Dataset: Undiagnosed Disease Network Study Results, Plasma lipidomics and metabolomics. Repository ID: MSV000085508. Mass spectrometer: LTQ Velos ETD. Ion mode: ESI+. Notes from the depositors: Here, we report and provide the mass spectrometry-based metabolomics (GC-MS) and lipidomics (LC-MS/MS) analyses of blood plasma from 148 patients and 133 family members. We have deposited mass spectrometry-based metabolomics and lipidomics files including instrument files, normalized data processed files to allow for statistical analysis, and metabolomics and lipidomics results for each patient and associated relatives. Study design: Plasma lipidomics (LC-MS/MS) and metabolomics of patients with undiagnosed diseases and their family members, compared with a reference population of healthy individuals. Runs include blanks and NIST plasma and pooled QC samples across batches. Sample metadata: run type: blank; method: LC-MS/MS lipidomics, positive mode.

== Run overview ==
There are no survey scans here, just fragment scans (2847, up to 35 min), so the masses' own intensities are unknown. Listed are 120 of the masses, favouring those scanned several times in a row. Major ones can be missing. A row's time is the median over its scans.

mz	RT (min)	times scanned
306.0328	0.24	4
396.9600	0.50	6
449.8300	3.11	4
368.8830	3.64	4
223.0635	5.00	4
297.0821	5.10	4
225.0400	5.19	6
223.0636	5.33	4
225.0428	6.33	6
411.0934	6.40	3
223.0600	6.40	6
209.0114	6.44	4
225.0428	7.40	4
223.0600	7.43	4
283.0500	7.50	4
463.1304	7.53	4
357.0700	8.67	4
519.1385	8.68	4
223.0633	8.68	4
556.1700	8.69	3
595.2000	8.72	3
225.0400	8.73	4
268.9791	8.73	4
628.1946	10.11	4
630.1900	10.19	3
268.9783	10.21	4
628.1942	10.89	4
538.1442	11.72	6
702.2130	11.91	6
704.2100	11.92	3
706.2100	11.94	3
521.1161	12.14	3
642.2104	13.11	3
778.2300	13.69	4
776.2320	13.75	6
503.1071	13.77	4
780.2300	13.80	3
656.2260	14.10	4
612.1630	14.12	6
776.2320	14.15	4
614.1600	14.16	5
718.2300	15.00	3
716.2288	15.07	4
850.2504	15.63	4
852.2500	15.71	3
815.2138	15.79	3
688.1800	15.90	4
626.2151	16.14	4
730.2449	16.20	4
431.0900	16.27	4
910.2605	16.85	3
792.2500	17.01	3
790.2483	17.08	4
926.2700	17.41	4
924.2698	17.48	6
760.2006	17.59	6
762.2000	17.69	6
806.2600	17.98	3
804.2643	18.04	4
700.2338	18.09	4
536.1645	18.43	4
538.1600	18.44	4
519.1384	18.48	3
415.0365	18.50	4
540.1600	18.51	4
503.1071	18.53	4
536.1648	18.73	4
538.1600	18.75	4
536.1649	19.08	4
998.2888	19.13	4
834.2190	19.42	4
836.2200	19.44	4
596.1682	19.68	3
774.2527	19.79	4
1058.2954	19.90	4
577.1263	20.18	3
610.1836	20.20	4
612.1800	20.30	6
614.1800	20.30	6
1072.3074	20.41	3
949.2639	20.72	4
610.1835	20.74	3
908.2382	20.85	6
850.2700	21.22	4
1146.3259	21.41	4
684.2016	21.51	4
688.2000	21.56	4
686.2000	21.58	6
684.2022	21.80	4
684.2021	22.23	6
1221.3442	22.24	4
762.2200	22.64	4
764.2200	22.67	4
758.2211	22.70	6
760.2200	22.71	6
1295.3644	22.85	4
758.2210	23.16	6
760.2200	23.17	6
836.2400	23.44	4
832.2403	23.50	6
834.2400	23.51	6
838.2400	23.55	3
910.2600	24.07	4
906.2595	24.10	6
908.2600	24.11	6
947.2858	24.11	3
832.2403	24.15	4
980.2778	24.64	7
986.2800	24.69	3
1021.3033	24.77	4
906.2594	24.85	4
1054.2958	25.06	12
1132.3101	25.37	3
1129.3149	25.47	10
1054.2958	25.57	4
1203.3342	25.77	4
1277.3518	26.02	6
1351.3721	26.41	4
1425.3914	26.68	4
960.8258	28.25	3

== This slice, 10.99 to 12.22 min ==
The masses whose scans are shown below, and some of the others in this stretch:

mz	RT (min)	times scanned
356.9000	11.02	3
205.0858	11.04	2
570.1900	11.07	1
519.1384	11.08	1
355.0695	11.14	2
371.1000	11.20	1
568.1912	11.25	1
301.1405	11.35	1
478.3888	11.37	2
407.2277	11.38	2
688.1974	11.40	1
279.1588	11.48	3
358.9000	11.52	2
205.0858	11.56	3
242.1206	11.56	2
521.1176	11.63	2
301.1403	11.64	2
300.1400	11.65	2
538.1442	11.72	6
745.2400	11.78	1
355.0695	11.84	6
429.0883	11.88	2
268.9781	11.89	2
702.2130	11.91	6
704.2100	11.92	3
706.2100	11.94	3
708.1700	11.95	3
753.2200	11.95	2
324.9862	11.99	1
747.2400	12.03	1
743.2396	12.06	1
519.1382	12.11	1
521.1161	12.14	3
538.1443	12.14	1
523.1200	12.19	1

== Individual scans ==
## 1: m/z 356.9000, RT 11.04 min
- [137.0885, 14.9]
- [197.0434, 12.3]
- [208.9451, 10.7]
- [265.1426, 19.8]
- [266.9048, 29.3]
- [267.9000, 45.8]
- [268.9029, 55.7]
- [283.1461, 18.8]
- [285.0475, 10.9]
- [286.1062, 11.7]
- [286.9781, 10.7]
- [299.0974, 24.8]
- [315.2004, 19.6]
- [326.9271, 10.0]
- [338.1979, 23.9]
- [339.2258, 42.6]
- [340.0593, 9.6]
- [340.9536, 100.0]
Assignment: Reads as inorganic or metal-containing ion. This scan alone may not settle the call.

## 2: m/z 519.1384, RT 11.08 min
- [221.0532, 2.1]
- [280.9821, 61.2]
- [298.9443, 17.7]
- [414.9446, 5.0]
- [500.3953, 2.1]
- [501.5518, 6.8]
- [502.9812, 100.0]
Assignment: Reads as siloxane background ion. This scan alone may not settle the call.

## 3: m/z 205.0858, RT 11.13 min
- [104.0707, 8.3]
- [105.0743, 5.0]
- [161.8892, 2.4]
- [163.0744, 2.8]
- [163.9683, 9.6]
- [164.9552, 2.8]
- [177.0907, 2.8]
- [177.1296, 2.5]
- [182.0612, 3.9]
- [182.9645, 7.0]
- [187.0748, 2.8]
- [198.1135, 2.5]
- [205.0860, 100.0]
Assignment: Ion formula probably C12H13O3+. This scan alone may not settle the call.

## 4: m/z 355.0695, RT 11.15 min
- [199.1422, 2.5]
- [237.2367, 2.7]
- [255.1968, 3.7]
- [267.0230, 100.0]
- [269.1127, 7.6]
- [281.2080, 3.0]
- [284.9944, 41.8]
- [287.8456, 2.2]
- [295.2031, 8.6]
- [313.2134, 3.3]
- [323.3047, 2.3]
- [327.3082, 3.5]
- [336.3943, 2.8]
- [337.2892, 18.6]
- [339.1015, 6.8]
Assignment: Reads as siloxane background ion. This scan alone may not settle the call.

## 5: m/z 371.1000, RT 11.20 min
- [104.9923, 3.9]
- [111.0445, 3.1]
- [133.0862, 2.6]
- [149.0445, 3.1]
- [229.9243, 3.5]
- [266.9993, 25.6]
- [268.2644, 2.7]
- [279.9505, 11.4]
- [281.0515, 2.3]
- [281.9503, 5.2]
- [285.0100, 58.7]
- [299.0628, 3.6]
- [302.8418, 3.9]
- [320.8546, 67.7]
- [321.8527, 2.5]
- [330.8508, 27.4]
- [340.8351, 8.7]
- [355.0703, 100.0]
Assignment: Reads as siloxane background ion. This scan alone may not settle the call.

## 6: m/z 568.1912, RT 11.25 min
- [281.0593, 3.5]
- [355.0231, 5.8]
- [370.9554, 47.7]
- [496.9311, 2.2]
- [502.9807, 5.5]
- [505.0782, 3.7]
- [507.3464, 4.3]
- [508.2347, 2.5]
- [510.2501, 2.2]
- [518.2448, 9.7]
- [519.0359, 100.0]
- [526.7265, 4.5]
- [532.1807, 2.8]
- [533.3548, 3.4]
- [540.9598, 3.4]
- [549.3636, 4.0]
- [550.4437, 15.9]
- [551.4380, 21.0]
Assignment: Reads as siloxane background ion. This scan alone may not settle the call.

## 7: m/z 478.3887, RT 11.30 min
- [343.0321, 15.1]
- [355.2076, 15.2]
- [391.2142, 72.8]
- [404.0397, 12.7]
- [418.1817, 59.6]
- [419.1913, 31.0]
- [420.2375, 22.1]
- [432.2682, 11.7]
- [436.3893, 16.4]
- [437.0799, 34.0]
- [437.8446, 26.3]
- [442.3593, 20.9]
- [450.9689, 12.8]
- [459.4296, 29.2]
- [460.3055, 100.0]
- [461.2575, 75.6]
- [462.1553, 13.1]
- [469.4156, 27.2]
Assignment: Ion formula probably C29H52NO4+. This scan alone may not settle the call. Some main peaks are unassigned, so the spectrum may be mixed.

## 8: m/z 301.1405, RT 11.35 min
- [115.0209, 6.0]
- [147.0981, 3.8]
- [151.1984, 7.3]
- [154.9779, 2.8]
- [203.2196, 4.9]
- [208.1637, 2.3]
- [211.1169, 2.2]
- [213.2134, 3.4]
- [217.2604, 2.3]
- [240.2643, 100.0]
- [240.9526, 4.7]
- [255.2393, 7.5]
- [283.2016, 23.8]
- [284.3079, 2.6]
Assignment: Composition C16H22NaO4+; not identified further. This ion alone may not settle the call. Some main peaks are unassigned, so the spectrum may be mixed.

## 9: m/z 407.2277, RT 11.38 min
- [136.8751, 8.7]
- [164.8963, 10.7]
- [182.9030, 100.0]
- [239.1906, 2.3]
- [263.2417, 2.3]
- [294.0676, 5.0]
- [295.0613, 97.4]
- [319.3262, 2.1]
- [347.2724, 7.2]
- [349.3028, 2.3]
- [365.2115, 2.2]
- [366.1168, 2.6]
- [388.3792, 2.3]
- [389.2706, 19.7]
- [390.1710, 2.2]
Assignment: Composition C20H39O4S2+; not identified further. This scan alone may not settle the call. Some main peaks are unassigned, so the spectrum may be mixed.

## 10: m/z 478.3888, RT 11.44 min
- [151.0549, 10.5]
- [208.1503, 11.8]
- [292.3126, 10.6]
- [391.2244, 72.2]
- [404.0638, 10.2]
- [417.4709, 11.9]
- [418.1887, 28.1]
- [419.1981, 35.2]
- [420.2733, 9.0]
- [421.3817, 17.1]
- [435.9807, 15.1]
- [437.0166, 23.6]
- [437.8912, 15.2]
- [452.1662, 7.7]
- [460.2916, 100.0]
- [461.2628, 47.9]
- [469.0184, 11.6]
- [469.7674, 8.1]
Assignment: Ion formula probably C29H52NO4+. This scan alone may not settle the call. Some main peaks are unassigned, so the spectrum may be mixed.

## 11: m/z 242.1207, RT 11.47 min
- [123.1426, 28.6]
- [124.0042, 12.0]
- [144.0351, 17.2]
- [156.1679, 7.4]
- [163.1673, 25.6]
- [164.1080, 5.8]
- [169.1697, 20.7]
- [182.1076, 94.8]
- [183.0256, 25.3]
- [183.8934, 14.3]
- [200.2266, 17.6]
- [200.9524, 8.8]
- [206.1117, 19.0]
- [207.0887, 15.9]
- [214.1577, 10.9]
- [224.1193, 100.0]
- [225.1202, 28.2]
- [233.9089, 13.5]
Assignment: Ion formula probably C12H20NO2S+. This scan alone may not settle the call. Some main peaks are unassigned, so the spectrum may be mixed.

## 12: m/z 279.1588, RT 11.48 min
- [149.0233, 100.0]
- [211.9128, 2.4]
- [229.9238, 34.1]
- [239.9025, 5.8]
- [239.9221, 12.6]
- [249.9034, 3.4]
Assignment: [M+H]+ of C16H22O4; a weak lead is Dibutyl phthalate, CCCCOC(=O)c1ccccc1C(=O)OCCCC or something close to it.
Fragment ions: 149.0233 = C8H5O3+ (C8H18O lost)

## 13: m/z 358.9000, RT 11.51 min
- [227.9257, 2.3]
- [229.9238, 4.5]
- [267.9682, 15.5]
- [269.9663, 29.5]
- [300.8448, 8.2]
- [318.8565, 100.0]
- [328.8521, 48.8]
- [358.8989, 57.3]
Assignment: Reads as inorganic or metal-containing ion.

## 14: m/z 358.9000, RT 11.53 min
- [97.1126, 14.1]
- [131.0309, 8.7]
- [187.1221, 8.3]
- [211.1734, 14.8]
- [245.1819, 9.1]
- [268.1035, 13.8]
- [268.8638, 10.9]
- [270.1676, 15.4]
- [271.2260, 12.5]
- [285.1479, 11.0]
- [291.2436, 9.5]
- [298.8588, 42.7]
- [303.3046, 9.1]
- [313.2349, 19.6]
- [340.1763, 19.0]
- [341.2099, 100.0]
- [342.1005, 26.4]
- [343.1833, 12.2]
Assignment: Reads as inorganic or metal-containing ion. This scan alone may not settle the call.

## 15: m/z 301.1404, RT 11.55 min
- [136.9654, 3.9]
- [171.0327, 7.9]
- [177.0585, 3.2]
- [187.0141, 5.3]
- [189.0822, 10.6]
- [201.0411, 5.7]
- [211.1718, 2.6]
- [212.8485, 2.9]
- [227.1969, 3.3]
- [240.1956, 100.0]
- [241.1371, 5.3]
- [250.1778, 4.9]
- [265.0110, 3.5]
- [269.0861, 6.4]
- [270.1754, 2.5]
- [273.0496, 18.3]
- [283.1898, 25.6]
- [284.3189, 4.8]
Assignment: Ion formula probably C16H22NaO4+. This scan alone may not settle the call. Some main peaks are unassigned, so the spectrum may be mixed.

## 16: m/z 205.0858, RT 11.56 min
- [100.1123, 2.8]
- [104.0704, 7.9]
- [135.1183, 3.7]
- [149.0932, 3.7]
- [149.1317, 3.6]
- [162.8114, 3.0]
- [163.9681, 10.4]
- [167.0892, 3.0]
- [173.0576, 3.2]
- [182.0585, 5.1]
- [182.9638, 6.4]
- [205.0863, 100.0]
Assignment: Ion formula probably C12H13O3+. This scan alone may not settle the call.

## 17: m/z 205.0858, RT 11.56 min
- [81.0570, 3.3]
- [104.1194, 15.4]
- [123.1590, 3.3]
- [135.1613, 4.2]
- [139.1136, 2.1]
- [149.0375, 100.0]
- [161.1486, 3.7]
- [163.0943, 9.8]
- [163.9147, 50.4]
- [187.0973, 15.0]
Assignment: Ion formula probably C12H13O3+.

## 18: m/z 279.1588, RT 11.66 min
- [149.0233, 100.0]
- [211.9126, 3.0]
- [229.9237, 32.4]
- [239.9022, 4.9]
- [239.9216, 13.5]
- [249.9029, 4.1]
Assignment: [M+H]+ of C16H22O4; a weak lead is Dibutyl phthalate, CCCCOC(=O)c1ccccc1C(=O)OCCCC or something close to it.
Fragment ions: 149.0233 = C8H5O3+ (C8H18O lost)

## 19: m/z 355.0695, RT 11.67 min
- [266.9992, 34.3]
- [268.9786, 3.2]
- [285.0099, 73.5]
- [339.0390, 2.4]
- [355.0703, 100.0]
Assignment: Reads as siloxane background ion.

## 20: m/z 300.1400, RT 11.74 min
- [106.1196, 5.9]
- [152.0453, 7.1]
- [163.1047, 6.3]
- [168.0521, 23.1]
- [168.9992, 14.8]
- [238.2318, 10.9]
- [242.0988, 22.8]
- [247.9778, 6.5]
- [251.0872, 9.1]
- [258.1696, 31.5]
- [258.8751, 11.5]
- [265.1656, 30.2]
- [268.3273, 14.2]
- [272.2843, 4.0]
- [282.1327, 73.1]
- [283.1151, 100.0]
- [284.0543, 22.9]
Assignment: Ion formula probably C10H18N7O4+.
Candidates for C10H14N6O4 [M+NH4]+, with the chance of each: 2,6-Diaminopurine riboside, Nc1nc(N)c2ncn(C3OC(CO)C(O)C3O)c2n1, p=0.17 | not listed, p=0.83
Fragment ions: 152.0453 = C6H6N3O2+ (C4H12N4O2 lost) | 168.0521 = C5H6N5O2+ (C5H12N2O2 lost) | 168.9992 = C4HN4O4+ (C6H17N3 lost) | 242.0988 = C7H12N7O3+ (C3H6O lost) | 251.0872 = C9H11N6O3+ | 282.1327 = C10H16N7O3+ (H2O lost) | 283.1151 = C10H15N6O4+ (NH3 lost)

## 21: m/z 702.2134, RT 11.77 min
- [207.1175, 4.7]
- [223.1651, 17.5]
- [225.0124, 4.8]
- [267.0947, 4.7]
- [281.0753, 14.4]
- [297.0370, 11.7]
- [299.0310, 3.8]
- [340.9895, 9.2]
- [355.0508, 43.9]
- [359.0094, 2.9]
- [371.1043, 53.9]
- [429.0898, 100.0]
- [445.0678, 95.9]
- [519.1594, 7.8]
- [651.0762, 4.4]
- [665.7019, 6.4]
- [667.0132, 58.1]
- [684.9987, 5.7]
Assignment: Reads as siloxane background ion. This scan alone may not settle the call.

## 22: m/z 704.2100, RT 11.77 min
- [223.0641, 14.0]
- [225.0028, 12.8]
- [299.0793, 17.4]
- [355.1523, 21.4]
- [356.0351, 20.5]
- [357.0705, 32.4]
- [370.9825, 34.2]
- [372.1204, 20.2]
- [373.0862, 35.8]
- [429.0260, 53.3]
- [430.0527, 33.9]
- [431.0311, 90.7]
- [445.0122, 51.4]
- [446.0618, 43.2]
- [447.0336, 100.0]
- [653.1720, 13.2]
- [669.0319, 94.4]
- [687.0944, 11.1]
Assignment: Reads as siloxane background ion. This scan alone may not settle the call.

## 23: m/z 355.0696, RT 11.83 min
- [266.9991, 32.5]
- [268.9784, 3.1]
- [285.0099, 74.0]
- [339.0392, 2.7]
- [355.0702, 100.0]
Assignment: Reads as siloxane background ion.

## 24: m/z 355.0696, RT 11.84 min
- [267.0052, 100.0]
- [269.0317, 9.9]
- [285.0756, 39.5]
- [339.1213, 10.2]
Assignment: Reads as siloxane background ion. This scan alone may not settle the call.

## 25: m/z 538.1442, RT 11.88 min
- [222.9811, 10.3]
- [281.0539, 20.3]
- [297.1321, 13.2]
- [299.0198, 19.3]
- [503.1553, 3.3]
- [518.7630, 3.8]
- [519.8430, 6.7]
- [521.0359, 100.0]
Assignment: Reads as siloxane background ion. This scan alone may not settle the call.

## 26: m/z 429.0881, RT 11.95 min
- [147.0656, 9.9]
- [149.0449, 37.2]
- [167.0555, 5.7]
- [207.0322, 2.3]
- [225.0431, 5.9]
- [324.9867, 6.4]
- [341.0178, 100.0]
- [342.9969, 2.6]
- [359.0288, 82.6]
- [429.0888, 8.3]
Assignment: Reads as siloxane background ion.

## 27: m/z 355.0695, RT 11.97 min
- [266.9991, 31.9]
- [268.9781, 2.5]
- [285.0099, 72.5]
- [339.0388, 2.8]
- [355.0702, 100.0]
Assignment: Reads as siloxane background ion.

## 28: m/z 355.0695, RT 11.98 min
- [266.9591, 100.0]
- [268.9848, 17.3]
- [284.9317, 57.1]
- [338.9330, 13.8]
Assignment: Reads as siloxane background ion. This scan alone may not settle the call.

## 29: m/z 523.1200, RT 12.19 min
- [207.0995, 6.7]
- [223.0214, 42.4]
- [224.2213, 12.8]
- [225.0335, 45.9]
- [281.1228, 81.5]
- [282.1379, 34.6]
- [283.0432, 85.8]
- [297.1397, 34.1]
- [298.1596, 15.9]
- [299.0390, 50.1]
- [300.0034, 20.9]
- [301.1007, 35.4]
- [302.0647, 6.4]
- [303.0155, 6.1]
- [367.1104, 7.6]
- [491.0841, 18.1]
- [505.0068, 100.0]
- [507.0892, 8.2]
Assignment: Ion formula probably C25H24NaO11+.
Fragment ions: 207.0995 = C10H16NaO3+ | 223.0214 = C8H8NaO6+ | 507.0892 = C24H20NaO11+ (CH4 lost)

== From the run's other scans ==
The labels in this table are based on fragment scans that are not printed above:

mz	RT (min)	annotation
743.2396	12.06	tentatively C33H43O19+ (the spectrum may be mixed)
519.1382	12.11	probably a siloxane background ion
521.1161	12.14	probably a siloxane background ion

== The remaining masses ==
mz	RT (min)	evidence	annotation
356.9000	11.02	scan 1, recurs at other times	probably an inorganic or metal-containing ion (perhaps background, or a peak's tail)
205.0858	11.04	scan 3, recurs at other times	tentatively C12H13O3+ (perhaps background, or a peak's tail)
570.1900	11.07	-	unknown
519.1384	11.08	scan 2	probably a siloxane background ion
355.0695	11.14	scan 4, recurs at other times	probably a siloxane background ion (perhaps background, or a peak's tail)
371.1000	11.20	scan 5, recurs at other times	probably a siloxane background ion (perhaps background, or a peak's tail)
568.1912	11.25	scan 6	probably a siloxane background ion
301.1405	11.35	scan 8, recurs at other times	probably C16H22NaO4+ (the spectrum may be mixed) (perhaps background, or a peak's tail)
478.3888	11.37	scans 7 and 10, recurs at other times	tentatively C29H52NO4+ (the spectrum may be mixed) (perhaps background, or a peak's tail)
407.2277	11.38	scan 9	probably C20H39O4S2+ (the spectrum may be mixed)
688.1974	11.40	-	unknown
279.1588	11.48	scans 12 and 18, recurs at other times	tentatively Dibutyl phthalate or an isomer, C16H22O4 [M+H]+, usually a lab contaminant (perhaps background, or a peak's tail)
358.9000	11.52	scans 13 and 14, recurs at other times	probably an inorganic or metal-containing ion (perhaps background, or a peak's tail)
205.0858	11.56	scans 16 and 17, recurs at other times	tentatively C12H13O3+ (perhaps background, or a peak's tail)
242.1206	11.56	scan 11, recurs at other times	tentatively C12H20NO2S+ (the spectrum may be mixed) (perhaps background, or a peak's tail)
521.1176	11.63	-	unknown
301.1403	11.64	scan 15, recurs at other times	tentatively C16H22NaO4+ (the spectrum may be mixed) (perhaps background, or a peak's tail)
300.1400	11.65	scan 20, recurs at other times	tentatively C10H18N7O4+ (perhaps background, or a peak's tail)
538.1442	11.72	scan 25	probably a siloxane background ion
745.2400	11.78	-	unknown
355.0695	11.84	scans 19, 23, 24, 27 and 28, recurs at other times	probably a siloxane background ion (perhaps background, or a peak's tail)
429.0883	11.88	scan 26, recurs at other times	probably a siloxane background ion (perhaps background, or a peak's tail)
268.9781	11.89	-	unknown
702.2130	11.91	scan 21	probably a siloxane background ion
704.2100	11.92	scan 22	probably a siloxane background ion
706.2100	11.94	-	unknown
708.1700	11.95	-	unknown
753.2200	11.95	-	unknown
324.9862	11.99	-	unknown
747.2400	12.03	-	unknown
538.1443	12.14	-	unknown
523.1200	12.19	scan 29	tentatively C25H24NaO11+